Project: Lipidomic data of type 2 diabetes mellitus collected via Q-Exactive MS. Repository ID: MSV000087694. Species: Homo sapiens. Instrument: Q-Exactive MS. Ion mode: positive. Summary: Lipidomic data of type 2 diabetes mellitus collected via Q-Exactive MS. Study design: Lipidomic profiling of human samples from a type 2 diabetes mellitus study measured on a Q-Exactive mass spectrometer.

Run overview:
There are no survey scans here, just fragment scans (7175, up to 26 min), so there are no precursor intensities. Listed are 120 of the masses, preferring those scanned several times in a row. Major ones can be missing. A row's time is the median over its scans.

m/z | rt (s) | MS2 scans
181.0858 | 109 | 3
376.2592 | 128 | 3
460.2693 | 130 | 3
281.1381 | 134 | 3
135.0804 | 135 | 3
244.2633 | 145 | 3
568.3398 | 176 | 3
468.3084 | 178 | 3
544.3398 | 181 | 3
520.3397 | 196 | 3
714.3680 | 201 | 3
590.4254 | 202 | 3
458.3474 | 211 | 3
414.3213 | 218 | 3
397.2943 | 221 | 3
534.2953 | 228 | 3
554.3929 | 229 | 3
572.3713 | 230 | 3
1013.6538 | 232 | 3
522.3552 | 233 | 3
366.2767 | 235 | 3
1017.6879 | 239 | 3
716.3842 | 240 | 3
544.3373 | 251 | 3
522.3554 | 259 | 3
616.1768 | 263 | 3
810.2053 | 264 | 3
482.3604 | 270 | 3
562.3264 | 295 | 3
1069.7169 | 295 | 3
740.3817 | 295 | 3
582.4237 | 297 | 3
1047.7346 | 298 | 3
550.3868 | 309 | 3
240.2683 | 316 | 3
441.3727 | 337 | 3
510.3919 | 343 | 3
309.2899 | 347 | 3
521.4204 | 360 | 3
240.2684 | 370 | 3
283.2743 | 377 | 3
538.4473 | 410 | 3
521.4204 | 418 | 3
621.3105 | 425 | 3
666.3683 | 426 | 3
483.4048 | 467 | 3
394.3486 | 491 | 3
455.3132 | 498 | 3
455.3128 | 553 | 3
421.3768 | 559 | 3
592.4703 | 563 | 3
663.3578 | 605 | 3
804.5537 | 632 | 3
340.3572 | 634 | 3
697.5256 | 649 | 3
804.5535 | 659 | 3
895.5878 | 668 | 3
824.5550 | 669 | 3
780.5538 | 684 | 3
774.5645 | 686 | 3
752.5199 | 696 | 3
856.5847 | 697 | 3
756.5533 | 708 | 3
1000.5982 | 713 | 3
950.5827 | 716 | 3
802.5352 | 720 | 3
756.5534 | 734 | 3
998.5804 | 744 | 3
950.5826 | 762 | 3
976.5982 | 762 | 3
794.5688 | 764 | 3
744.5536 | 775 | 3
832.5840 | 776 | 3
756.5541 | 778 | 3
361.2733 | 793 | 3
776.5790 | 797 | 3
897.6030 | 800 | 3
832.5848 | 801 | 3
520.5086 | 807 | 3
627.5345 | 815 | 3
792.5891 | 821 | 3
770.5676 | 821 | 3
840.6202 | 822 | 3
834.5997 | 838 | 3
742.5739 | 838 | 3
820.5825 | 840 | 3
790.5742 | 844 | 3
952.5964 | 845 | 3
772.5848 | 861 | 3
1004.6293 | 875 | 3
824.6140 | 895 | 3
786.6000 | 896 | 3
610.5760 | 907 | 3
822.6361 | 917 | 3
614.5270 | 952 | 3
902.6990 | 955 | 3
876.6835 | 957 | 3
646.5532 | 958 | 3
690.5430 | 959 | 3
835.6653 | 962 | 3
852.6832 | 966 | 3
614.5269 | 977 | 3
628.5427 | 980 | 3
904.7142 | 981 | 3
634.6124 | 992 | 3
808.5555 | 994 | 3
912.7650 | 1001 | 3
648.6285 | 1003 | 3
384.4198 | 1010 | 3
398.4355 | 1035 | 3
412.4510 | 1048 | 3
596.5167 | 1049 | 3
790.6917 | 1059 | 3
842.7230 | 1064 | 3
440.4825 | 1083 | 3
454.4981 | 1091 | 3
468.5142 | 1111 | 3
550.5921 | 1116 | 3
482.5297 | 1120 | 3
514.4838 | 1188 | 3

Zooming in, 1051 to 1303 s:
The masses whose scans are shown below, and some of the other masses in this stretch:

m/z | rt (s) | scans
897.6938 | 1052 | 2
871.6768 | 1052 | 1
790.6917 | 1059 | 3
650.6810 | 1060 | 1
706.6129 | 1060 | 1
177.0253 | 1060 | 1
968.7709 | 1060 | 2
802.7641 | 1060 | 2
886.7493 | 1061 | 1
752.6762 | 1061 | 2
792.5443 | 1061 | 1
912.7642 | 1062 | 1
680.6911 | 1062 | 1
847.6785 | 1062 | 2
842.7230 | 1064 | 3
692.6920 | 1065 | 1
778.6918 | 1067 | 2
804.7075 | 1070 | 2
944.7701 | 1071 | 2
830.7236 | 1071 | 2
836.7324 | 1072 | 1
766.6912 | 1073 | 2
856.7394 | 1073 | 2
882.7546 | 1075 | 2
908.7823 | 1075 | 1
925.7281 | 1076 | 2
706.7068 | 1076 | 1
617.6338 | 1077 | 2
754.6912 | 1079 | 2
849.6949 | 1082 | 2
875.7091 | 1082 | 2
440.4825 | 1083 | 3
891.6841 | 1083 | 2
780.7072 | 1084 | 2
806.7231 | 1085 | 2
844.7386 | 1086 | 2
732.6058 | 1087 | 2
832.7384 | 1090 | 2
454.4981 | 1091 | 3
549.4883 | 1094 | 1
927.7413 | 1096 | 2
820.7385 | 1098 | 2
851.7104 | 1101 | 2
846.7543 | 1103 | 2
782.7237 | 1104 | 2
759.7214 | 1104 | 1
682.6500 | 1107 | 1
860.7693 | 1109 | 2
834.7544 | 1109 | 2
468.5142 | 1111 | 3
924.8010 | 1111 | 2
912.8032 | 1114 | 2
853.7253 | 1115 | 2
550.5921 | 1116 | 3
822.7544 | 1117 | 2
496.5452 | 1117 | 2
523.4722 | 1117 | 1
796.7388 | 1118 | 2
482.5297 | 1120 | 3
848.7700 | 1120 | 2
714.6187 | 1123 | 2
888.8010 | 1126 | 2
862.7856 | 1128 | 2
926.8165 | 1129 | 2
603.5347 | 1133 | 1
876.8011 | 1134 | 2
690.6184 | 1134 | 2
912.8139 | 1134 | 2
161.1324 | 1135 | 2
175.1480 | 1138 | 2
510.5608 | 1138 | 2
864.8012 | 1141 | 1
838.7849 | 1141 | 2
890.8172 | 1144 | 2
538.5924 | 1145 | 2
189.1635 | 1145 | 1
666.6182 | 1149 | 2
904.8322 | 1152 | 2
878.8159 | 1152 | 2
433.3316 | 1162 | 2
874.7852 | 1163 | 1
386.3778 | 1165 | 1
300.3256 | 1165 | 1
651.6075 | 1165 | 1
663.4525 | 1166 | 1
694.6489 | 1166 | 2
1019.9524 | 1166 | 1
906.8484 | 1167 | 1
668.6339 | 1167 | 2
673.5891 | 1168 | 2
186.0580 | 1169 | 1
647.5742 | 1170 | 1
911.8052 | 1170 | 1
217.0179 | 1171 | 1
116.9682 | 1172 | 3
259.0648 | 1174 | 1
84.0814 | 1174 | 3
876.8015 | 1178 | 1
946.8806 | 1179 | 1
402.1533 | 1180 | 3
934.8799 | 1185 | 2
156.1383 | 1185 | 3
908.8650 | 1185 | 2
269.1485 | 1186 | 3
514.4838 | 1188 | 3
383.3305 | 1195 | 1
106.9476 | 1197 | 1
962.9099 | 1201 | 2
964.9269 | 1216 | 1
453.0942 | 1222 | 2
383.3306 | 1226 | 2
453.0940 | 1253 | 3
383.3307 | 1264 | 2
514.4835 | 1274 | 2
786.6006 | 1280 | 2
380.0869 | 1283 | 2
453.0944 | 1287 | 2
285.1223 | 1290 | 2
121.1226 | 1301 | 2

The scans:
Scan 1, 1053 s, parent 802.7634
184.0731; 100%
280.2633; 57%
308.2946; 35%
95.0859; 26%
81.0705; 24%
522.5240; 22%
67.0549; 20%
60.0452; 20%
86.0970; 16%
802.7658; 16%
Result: Fragments with one fitting formula: 95.0859 C7H11+, 86.0970 C5H12N+, 81.0705 C6H9+, 67.0549 C5H7+.

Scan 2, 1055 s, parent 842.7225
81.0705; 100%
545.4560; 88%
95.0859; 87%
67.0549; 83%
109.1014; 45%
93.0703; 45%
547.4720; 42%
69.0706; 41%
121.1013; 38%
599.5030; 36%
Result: triacylglycerol; TG 50:5; C53H92O6; [M+NH4]+. Sum composition; the individual chains are not resolved.
Peak assignments:
547.4720 C35H63O4+
121.1013 C9H13+
109.1014 C8H13+
95.0859 C7H11+
93.0703 C7H9+
81.0705 C6H9+
69.0706 C5H9+
67.0549 C5H7+

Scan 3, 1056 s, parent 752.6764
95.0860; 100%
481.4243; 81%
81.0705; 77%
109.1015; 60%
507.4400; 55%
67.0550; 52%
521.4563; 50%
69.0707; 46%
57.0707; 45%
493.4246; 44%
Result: [M+NH4]+ of TG 43:1, C46H86O6 (rule-based lipid annotation).
Peak assignments:
521.4563 C33H61O4+
109.1015 C8H13+
95.0860 C7H11+
81.0705 C6H9+
69.0707 C5H9+
67.0550 C5H7+
57.0707 C4H9+

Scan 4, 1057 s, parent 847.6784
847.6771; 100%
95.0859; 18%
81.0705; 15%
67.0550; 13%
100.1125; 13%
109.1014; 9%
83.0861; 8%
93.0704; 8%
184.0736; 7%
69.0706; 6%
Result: Elutes with scan 2, and together they fit one molecule, C53H92O6, as [M+NH4]+ there and [M+Na]+ here. From this scan alone: Fragments with one fitting formula: 109.1014 C8H13+, 100.1125 C6H14N+, 95.0859 C7H11+, 93.0704 C7H9+, 83.0861 C6H11+, 81.0705 C6H9+.

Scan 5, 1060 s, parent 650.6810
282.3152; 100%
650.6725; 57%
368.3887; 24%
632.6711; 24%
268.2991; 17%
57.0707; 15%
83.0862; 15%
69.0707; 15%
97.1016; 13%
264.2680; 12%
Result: Neutral losses: H2O to 632.6711. Fragments with one fitting formula: 97.1016 C7H13+, 83.0862 C6H11+.

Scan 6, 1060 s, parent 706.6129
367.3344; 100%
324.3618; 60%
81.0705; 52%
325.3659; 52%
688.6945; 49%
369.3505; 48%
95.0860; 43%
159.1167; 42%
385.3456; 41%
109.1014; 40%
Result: The ion is C47H80NO3+. (p = 0.93). Class: Steroids and steroid derivatives. This scan alone may not settle the call.
Peak assignments:
159.1167 C12H15+
109.1014 C8H13+
95.0860 C7H11+
81.0705 C6H9+

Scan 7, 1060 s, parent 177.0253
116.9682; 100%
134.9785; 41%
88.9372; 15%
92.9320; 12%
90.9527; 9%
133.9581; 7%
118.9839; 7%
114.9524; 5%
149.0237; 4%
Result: Reads as inorganic or metal-containing ion. (p = 0.80)

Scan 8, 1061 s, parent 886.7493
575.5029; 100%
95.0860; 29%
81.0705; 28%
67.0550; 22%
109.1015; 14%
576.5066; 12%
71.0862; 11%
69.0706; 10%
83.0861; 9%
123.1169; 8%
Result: The ion is C55H100NO7+.

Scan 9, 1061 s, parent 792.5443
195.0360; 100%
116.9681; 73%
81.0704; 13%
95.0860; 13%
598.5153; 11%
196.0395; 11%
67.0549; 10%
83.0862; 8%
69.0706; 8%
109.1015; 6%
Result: Fragments with one fitting formula: 109.1015 C8H13+, 95.0860 C7H11+, 83.0862 C6H11+, 81.0704 C6H9+, 69.0706 C5H9+, 67.0549 C5H7+.

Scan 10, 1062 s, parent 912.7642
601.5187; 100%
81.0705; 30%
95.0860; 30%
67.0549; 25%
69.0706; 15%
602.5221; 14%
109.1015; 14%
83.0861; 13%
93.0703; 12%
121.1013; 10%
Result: Best ion formula, uncertain: C57H102NO7+. (p = 0.80).
Peak assignments:
121.1013 C9H13+
109.1015 C8H13+
95.0860 C7H11+
93.0703 C7H9+
83.0861 C6H11+
81.0705 C6H9+
69.0706 C5H9+
67.0549 C5H7+

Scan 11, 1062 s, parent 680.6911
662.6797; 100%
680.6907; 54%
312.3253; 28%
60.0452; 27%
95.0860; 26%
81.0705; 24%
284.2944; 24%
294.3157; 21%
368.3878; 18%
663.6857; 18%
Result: The ion is C44H90NO3+.

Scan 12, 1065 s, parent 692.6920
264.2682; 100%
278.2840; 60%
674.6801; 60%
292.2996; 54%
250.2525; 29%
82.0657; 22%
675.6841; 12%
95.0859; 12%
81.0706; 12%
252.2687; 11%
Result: Level 3: Cer 45:1;O2 | C45H89NO3 | [M+H]+. Sum composition; the individual chains are not resolved.
Peak assignments:
252.2687 C17H34N+
95.0859 C7H11+
82.0657 C5H8N+
81.0706 C6H9+

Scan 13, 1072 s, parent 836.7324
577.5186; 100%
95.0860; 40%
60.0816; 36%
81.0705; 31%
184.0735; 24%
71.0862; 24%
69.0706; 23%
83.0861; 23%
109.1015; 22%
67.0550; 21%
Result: Best ion formula, uncertain: C51H98NO7+. The call may need more than this one scan. (p = 0.75).
Peak assignments:
109.1015 C8H13+
95.0860 C7H11+
83.0861 C6H11+
81.0705 C6H9+
71.0862 C5H11+
69.0706 C5H9+
67.0550 C5H7+

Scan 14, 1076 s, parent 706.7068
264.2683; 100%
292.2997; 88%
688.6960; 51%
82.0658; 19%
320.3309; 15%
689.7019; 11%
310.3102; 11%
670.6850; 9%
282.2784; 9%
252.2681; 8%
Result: [M+H]+ of Cer 46:1;O2, C46H91NO3 (rule-based lipid annotation).
Peak assignments:
82.0658 C5H8N+

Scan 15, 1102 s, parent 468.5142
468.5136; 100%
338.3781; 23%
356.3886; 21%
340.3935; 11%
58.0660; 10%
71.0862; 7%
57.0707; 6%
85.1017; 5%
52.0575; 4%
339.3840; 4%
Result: Likely formula C31H66NO ([M]+, ion C31H66NO+). (p = 0.90).
Peak assignments:
468.5136 C31H66NO+ precursor
356.3886 C23H50NO+ (C8H16 lost)
338.3781 C23H48N+ (C8H18O lost)
85.1017 C6H13+
71.0862 C5H11+
58.0660 C3H8N+
57.0707 C4H9+

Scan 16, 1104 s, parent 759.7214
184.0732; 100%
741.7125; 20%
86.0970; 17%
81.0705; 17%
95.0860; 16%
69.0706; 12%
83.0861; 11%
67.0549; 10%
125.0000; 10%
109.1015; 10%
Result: Neutral losses: H2O to 741.7125. Fragments with one fitting formula: 109.1015 C8H13+, 95.0860 C7H11+, 86.0970 C5H12N+, 83.0861 C6H11+, 81.0705 C6H9+, 69.0706 C5H9+, 67.0549 C5H7+.

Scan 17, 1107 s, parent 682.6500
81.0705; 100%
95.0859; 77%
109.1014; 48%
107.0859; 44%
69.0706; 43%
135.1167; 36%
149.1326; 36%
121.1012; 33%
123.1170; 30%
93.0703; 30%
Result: Likely formula C46H80O2 ([M+NH4]+, ion C46H84NO2+). (p = 0.80).
Peak assignments:
149.1326 C11H17+
135.1167 C10H15+
123.1170 C9H15+
121.1012 C9H13+
109.1014 C8H13+
107.0859 C8H11+
95.0859 C7H11+
93.0703 C7H9+
81.0705 C6H9+
69.0706 C5H9+

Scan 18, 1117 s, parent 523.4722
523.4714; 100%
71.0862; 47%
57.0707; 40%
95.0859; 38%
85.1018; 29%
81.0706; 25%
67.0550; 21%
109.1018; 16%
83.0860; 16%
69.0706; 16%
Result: Likely formula C33H64O5 ([M+H-H2O]+, ion C33H63O4+). (p = 0.94). Class: Glycerolipids.
Peak assignments:
523.4714 C33H63O4+ precursor
109.1018 C8H13+
95.0859 C7H11+
85.1018 C6H13+
83.0860 C6H11+
81.0706 C6H9+
71.0862 C5H11+
69.0706 C5H9+
67.0550 C5H7+
57.0707 C4H9+

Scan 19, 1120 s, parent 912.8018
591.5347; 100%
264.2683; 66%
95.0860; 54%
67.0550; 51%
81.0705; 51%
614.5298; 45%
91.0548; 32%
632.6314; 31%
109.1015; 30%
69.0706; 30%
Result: Likely formula C58H102O6 ([M+NH4]+, ion C58H106NO6+). (p = 0.99).
Peak assignments:
614.5298 C40H70O4+•
591.5347 C38H71O4+
109.1015 C8H13+
95.0860 C7H11+
91.0548 C7H7+
81.0705 C6H9+
69.0706 C5H9+
67.0550 C5H7+

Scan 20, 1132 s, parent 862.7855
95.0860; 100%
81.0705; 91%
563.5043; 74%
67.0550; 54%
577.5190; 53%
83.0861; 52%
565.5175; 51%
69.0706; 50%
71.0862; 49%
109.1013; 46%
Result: The ion is C54H104NO6+. (p = 1.00).
Peak assignments:
577.5190 C37H69O4+
563.5043 C36H67O4+
109.1013 C8H13+
95.0860 C7H11+
83.0861 C6H11+
81.0705 C6H9+
71.0862 C5H11+
69.0706 C5H9+
67.0550 C5H7+

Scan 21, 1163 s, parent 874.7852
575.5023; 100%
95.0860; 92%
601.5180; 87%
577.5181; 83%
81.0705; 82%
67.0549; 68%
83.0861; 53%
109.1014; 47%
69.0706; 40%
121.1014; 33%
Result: Level 3: TG 52:3 | C55H100O6 | [M+NH4]+. Sum composition; the individual chains are not resolved.
Peak assignments:
121.1014 C9H13+
109.1014 C8H13+
95.0860 C7H11+
83.0861 C6H11+
81.0705 C6H9+
69.0706 C5H9+
67.0549 C5H7+

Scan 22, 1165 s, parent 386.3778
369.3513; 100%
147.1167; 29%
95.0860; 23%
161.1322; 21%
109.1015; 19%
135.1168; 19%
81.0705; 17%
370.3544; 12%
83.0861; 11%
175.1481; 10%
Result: The ion is C27H48N+. (p = 1.00). Class: Steroids and steroid derivatives.
Peak assignments:
175.1481 C13H19+
161.1322 C12H17+
147.1167 C11H15+
135.1168 C10H15+
109.1015 C8H13+
95.0860 C7H11+
83.0861 C6H11+
81.0705 C6H9+

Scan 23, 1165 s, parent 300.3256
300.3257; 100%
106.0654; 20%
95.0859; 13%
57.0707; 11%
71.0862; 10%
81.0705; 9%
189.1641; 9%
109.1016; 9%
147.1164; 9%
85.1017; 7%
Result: Fragments with one fitting formula: 95.0859 C7H11+, 85.1017 C6H13+, 81.0705 C6H9+, 71.0862 C5H11+.

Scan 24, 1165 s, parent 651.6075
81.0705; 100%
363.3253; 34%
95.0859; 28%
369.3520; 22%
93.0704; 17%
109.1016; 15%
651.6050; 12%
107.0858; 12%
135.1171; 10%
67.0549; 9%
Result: Tentatively the lipid CE 18:1 (C45H78O2, [M+H]+). (p = 0.59).
Peak assignments:
651.6050 C45H79O2+ precursor
369.3520 C27H45+
135.1171 C10H15+
109.1016 C8H13+
107.0858 C8H11+
95.0859 C7H11+
93.0704 C7H9+
81.0705 C6H9+
67.0549 C5H7+

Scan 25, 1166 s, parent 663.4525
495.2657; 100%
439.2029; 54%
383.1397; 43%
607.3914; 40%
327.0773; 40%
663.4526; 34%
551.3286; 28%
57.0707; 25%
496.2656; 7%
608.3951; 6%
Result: Likely Tris(2,4-di-tert-butylphenyl)phosphate, CC(C)(C)c1ccc(OP(=O)(Oc2ccc(C(C)(C)C)cc2C(C)(C)C)Oc2ccc(C(C)(C)C)cc2C(C)(C)C)c(C(C)(C)C)c1 or a close isomer (C42H63O4P, [M+H]+). (p = 0.79). Class: Organic phosphoric acids and derivatives.
Structure candidates for C42H63O4P [M+H]+, most likely first:
Tris(2,4-di-tert-butylphenyl)phosphate, CC(C)(C)c1ccc(OP(=O)(Oc2ccc(C(C)(C)C)cc2C(C)(C)C)Oc2ccc(C(C)(C)C)cc2C(C)(C)C)c(C(C)(C)C)c1: 47%
tris(3,5-ditert-butylphenyl) phosphate, CC(C)(C)c1cc(OP(=O)(Oc2cc(C(C)(C)C)cc(C(C)(C)C)c2)Oc2cc(C(C)(C)C)cc(C(C)(C)C)c2)cc(C(C)(C)C)c1: 5%
tris[2-(2,4,4-trimethylpentan-2-yl)phenyl] phosphate, CC(C)(C)CC(C)(C)c1ccccc1OP(=O)(Oc1ccccc1C(C)(C)CC(C)(C)C)Oc1ccccc1C(C)(C)CC(C)(C)C: 5%
not listed: 43%
Peak assignments:
663.4526 C42H64O4P+ precursor
607.3914 C38H56O4P+ (C4H8 lost)
551.3286 C34H48O4P+ (C8H16 lost)
495.2657 C30H40O4P+ (C12H24 lost)
57.0707 C4H9+

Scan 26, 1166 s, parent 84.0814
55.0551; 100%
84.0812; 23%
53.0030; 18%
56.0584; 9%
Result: Best ion formula, uncertain: C5H10N+. (p = 0.85).
Peak assignments:
84.0812 C5H10N+ precursor
55.0551 C4H7+ (CH3N lost)

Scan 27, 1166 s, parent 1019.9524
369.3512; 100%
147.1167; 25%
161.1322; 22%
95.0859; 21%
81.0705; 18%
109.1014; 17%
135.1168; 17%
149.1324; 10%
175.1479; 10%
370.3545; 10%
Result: Fragments with one fitting formula: 135.1168 C10H15+, 109.1014 C8H13+, 95.0859 C7H11+, 81.0705 C6H9+.

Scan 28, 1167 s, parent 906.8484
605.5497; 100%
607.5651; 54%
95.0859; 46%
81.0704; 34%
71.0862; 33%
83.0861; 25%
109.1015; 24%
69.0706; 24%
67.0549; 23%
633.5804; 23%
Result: Level 3: TG 54:1 | C57H108O6 | [M+NH4]+.
Peak assignments:
109.1015 C8H13+
95.0859 C7H11+
83.0861 C6H11+
81.0704 C6H9+
71.0862 C5H11+
69.0706 C5H9+
67.0549 C5H7+

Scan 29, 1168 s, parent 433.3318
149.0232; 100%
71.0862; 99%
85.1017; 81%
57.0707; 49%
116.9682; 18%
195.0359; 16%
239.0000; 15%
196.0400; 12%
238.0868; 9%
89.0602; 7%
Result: Likely formula C27H44O4 ([M+H]+, ion C27H45O4+). (p = 0.89). Class: Benzene and substituted derivatives.
Structure candidates for C27H44O4 [M+H]+, most likely first:
CC(C)CCCCCCCOC(=O)c1ccccc1C(=O)OCCCCCCC(C)C: 14%
2-O-decyl 1-O-nonyl benzene-1,2-dicarboxylate, CCCCCCCCCCOC(=O)c1ccccc1C(=O)OCCCCCCCCC: 9%
not listed: 77%
Peak assignments:
149.0232 C8H5O3+
85.1017 C6H13+
71.0862 C5H11+
57.0707 C4H9+

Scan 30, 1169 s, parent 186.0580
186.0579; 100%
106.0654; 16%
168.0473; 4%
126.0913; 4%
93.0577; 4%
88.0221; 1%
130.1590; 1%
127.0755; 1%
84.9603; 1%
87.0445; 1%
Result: Best ion formula, uncertain: C8H12NO2S+. The call may need more than this one scan. (p = 0.84).
Peak assignments:
186.0579 C8H12NO2S+ precursor
168.0473 C8H10NOS+ (H2O lost)
127.0755 C7H11O2+ (CHNS lost)
126.0913 C7H12NO+ (COS lost)
106.0654 C7H8N+ (CH4O2S lost)
93.0577 C6H7N+•
88.0221 C3H6NS+ (C5H6O2 lost)
87.0445 C4H7O2+ (C4H5NS lost)

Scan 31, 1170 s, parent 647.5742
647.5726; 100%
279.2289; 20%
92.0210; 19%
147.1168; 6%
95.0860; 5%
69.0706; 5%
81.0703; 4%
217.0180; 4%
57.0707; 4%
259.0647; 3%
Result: Best ion formula, uncertain: C43H76NaO2+. This scan alone may not settle the call.

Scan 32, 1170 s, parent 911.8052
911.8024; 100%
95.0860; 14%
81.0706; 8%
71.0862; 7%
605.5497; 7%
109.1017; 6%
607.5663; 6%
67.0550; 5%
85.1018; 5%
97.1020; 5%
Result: Appears at about the same time as scan 28, and the two masses fit one molecule, C57H108O6, as [M+NH4]+ there and [M+Na]+ here. The ion is then C57H108NaO6+.
Peak assignments:
911.8024 C57H108NaO6+ precursor
605.5497 C37H74NaO4+
109.1017 C8H13+
97.1020 C7H13+
95.0860 C7H11+
85.1018 C6H13+
81.0706 C6H9+
71.0862 C5H11+
67.0550 C5H7+

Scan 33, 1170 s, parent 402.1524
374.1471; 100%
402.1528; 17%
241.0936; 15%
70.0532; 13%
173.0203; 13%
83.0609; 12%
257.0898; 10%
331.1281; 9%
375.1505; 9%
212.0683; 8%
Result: Fragments with one fitting formula: 83.0609 C4H7N2+.

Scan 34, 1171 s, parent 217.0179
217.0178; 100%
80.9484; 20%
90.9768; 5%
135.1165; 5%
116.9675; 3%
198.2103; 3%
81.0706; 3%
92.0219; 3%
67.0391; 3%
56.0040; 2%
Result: Reads as inorganic or metal-containing ion. (p = 0.80)

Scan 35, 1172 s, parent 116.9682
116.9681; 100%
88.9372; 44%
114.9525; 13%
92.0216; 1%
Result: Reads as inorganic or metal-containing ion. (p = 0.80)

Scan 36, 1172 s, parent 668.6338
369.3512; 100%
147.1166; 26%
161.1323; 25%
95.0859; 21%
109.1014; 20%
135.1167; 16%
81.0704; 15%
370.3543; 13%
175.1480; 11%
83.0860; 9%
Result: Comes out with scan 24, and the two masses fit one molecule, C45H78O2, as [M+H]+ there and [M+NH4]+ here. Lipid: CE 18:1 (C45H78O2, [M+NH4]+). Double-bond position and branching are not determined.
Peak assignments:
175.1480 C13H19+
161.1323 C12H17+
147.1166 C11H15+
135.1167 C10H15+
109.1014 C8H13+
95.0859 C7H11+
83.0860 C6H11+
81.0704 C6H9+

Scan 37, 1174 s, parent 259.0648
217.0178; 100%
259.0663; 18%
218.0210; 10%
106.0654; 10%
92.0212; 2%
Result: Ranked ion formulas (unconfirmed): C12H11N4OS+, score 0.72. Top candidate: [M+H]+ of C12H10N4OS. If C12H11N4OS+: assigned ions: 217.0178 C9H5N4OS+, 106.0654 C7H8N+. Neutral losses: C3H6 to 217.0178.

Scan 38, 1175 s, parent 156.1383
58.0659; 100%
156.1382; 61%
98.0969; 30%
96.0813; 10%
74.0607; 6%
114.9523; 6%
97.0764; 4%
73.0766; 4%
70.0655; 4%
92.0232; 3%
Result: [M+H]+ of C9H17NO; best candidate, uncertain: Triacetonamine, CC1(C)CC(=O)CC(C)(C)N1. (p = 0.65).
Structure candidates for C9H17NO [M+H]+, most likely first:
Triacetonamine, CC1(C)CC(=O)CC(C)(C)N1: 65%
not listed: 35%
Peak assignments:
156.1382 C9H18NO+ precursor
98.0969 C6H12N+ (C3H6O lost)
96.0813 C6H10N+ (C3H8O lost)
74.0607 C3H8NO+ (C6H10 lost)
70.0655 C4H8N+ (C5H10O lost)
58.0659 C3H8N+ (C6H10O lost)

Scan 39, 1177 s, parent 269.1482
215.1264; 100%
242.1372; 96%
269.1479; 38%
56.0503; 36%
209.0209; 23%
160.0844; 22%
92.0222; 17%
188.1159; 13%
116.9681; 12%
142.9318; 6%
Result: Neutral losses: HCN to 242.1372.

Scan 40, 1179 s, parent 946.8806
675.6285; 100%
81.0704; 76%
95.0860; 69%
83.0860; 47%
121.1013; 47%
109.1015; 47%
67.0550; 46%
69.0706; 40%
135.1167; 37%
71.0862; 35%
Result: The ion is C60H116NO6+. (p = 0.98). Class: Glycerolipids.
Peak assignments:
675.6285 C44H83O4+
135.1167 C10H15+
121.1013 C9H13+
109.1015 C8H13+
95.0860 C7H11+
83.0860 C6H11+
81.0704 C6H9+
71.0862 C5H11+
69.0706 C5H9+
67.0550 C5H7+

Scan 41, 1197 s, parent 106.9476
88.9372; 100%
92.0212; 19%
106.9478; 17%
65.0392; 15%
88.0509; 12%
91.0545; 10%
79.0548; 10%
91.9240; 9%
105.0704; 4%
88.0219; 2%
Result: Neutral losses: H2O to 88.9372.

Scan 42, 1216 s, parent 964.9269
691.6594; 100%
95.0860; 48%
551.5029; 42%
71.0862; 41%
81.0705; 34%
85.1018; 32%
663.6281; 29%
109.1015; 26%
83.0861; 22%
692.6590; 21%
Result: The ion is C61H122NO6+. (p = 0.99). Class: Glycerolipids.
Peak assignments:
692.6590 C44H86NO4+
109.1015 C8H13+
95.0860 C7H11+
85.1018 C6H13+
83.0861 C6H11+
81.0705 C6H9+
71.0862 C5H11+

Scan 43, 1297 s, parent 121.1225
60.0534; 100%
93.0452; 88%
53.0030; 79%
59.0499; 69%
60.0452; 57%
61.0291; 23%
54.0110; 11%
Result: No annotation.

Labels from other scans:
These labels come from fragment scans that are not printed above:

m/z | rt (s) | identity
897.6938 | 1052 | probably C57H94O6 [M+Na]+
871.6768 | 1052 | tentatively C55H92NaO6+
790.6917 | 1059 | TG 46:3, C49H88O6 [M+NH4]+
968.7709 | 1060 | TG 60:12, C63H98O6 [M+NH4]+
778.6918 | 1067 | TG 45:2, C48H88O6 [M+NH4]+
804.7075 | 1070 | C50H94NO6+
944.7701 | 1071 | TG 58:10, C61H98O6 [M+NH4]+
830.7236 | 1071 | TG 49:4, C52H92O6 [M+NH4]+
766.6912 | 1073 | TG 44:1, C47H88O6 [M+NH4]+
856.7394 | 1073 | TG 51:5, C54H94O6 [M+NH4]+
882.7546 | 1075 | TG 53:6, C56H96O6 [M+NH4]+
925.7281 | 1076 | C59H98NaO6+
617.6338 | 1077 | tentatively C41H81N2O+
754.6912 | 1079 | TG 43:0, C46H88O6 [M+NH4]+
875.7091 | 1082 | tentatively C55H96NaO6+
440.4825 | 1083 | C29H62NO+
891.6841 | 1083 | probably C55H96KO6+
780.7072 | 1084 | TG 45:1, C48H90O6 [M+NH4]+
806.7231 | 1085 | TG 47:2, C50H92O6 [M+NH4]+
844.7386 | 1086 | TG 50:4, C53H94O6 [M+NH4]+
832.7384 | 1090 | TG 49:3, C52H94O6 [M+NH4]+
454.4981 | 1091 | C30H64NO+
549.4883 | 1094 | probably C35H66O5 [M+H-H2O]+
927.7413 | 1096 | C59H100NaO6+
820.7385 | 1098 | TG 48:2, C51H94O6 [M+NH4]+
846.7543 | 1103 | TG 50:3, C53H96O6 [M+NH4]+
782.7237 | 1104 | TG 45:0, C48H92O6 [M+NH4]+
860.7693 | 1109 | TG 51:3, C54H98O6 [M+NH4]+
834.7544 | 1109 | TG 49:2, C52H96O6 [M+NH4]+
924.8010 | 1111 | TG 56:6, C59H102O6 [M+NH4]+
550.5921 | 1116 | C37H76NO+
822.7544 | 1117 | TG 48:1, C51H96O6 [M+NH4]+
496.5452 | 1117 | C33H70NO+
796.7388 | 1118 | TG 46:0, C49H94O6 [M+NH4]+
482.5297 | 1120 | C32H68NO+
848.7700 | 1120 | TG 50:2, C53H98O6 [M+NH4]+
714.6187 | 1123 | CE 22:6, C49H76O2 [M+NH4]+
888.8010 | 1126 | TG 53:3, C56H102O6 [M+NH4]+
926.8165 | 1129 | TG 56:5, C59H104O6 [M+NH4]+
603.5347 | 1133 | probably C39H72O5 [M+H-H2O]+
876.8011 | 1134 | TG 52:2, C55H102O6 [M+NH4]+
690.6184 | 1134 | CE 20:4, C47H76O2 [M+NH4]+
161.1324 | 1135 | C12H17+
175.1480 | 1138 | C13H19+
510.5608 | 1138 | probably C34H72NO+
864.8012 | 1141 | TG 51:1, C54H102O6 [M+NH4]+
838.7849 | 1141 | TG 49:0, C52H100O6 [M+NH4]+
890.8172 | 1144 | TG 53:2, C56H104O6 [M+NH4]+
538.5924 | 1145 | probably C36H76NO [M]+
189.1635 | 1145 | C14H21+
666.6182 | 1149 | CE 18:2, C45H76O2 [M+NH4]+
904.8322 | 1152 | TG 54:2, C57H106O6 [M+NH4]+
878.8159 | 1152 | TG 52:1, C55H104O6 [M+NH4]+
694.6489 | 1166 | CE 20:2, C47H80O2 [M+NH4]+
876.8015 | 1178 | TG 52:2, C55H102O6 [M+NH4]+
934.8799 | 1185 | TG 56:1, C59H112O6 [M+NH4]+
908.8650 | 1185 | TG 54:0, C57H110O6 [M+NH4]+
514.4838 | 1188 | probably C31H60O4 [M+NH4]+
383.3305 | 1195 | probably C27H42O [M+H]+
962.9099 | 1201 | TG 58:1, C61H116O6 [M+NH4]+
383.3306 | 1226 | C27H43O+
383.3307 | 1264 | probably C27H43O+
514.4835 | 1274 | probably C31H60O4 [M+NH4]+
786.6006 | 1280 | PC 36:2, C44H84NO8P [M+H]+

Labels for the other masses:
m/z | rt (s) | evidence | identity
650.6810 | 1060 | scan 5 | unlabelled
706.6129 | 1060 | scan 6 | probably C47H80NO3+
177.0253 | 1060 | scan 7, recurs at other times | probably an inorganic or metal-containing ion (perhaps background, or a peak's tail)
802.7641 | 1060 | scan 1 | unlabelled
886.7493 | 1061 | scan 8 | probably C55H100NO7+
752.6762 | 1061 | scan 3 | TG 43:1, C46H86O6 [M+NH4]+
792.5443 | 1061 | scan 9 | unlabelled
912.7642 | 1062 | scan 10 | tentatively C57H102NO7+
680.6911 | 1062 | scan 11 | probably C44H90NO3+
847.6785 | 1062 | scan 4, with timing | probably [M+Na]+ of the molecule that gives 842.7230 (TG 50:5)
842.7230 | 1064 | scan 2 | TG 50:5, C53H92O6 [M+NH4]+
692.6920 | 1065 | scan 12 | Cer 45:1;O2, C45H89NO3 [M+H]+
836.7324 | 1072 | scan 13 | tentatively C51H98NO7+
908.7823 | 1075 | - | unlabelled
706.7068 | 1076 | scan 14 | Cer 46:1;O2, C46H91NO3 [M+H]+
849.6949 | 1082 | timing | probably [M+Na]+ of the molecule that gives 844.7386 (TG 50:4)
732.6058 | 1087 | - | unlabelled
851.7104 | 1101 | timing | probably [M+Na]+ of the molecule that gives 846.7543 (TG 50:3)
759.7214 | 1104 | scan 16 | unlabelled
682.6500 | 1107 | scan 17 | probably C46H80O2 [M+NH4]+
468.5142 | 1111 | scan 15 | probably C31H66NO [M]+
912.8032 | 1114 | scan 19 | probably C58H102O6 [M+NH4]+
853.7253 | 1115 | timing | probably [M+Na]+ of the molecule that gives 848.7700 (TG 50:2)
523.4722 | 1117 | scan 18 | probably C33H64O5 [M+H-H2O]+
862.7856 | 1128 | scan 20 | C54H104NO6+
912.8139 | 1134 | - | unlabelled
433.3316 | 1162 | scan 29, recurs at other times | probably C27H44O4 [M+H]+ (perhaps background, or a peak's tail)
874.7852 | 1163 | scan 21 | TG 52:3, C55H100O6 [M+NH4]+
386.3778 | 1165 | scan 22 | C27H48N+
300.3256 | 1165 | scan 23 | unlabelled
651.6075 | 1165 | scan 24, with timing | probably [M+H]+ of the molecule that gives 668.6339 (CE 18:1)
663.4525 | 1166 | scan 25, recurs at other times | likely Tris(2,4-di-tert-butylphenyl)phosphate or an isomer, C42H63O4P [M+H]+, usually a lab contaminant (perhaps background, or a peak's tail)
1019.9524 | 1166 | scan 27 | unlabelled
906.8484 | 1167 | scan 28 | TG 54:1, C57H108O6 [M+NH4]+
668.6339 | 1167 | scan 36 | CE 18:1, C45H78O2 [M+NH4]+
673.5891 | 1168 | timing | probably [M+Na]+ of the molecule that gives 668.6339 (CE 18:1)
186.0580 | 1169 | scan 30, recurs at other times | tentatively C8H12NO2S+ (perhaps background, or a peak's tail)
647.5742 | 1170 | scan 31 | tentatively C43H76NaO2+
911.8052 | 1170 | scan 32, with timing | probably [M+Na]+ of the molecule that gives 906.8484 (TG 54:1)
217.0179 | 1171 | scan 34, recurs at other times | probably an inorganic or metal-containing ion (perhaps background, or a peak's tail)
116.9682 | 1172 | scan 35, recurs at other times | probably an inorganic or metal-containing ion (perhaps background, or a peak's tail)
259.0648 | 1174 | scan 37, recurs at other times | unlabelled (perhaps background, or a peak's tail)
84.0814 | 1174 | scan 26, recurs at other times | tentatively C5H10N+ (perhaps background, or a peak's tail)
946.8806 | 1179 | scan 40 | C60H116NO6+
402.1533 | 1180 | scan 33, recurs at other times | unlabelled (perhaps background, or a peak's tail)
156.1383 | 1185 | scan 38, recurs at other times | tentatively Triacetonamine, C9H17NO [M+H]+, usually a lab contaminant (perhaps background, or a peak's tail)
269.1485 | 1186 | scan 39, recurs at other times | unlabelled (perhaps background, or a peak's tail)
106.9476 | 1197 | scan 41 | unlabelled
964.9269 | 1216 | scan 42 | C61H122NO6+
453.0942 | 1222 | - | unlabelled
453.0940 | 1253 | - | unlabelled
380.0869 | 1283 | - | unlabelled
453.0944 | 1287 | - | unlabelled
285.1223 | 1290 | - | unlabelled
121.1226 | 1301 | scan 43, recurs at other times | unlabelled (perhaps background, or a peak's tail)

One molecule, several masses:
- At 1064 s, 2 masses probably come from one molecule, TG 50:5 (C53H92O6): 842.7230 [M+NH4]+ and 847.6785 [M+Na]+.
- At 1086 s, 2 masses probably come from one molecule, TG 50:4 (C53H94O6): 844.7386 [M+NH4]+ and 849.6949 [M+Na]+.
- At 1103 s, 2 masses probably come from one molecule, TG 50:3 (C53H96O6): 846.7543 [M+NH4]+ and 851.7104 [M+Na]+.
- At 1120 s, 2 masses probably come from one molecule, TG 50:2 (C53H98O6): 848.7700 [M+NH4]+ and 853.7253 [M+Na]+.
- At 1167 s, 2 masses probably come from one molecule, TG 54:1 (C57H108O6): 906.8484 [M+NH4]+ and 911.8052 [M+Na]+.
- At 1167 s, 3 masses probably come from one molecule, CE 18:1 (C45H78O2): 668.6339 [M+NH4]+, 651.6075 [M+H]+ and 673.5891 [M+Na]+.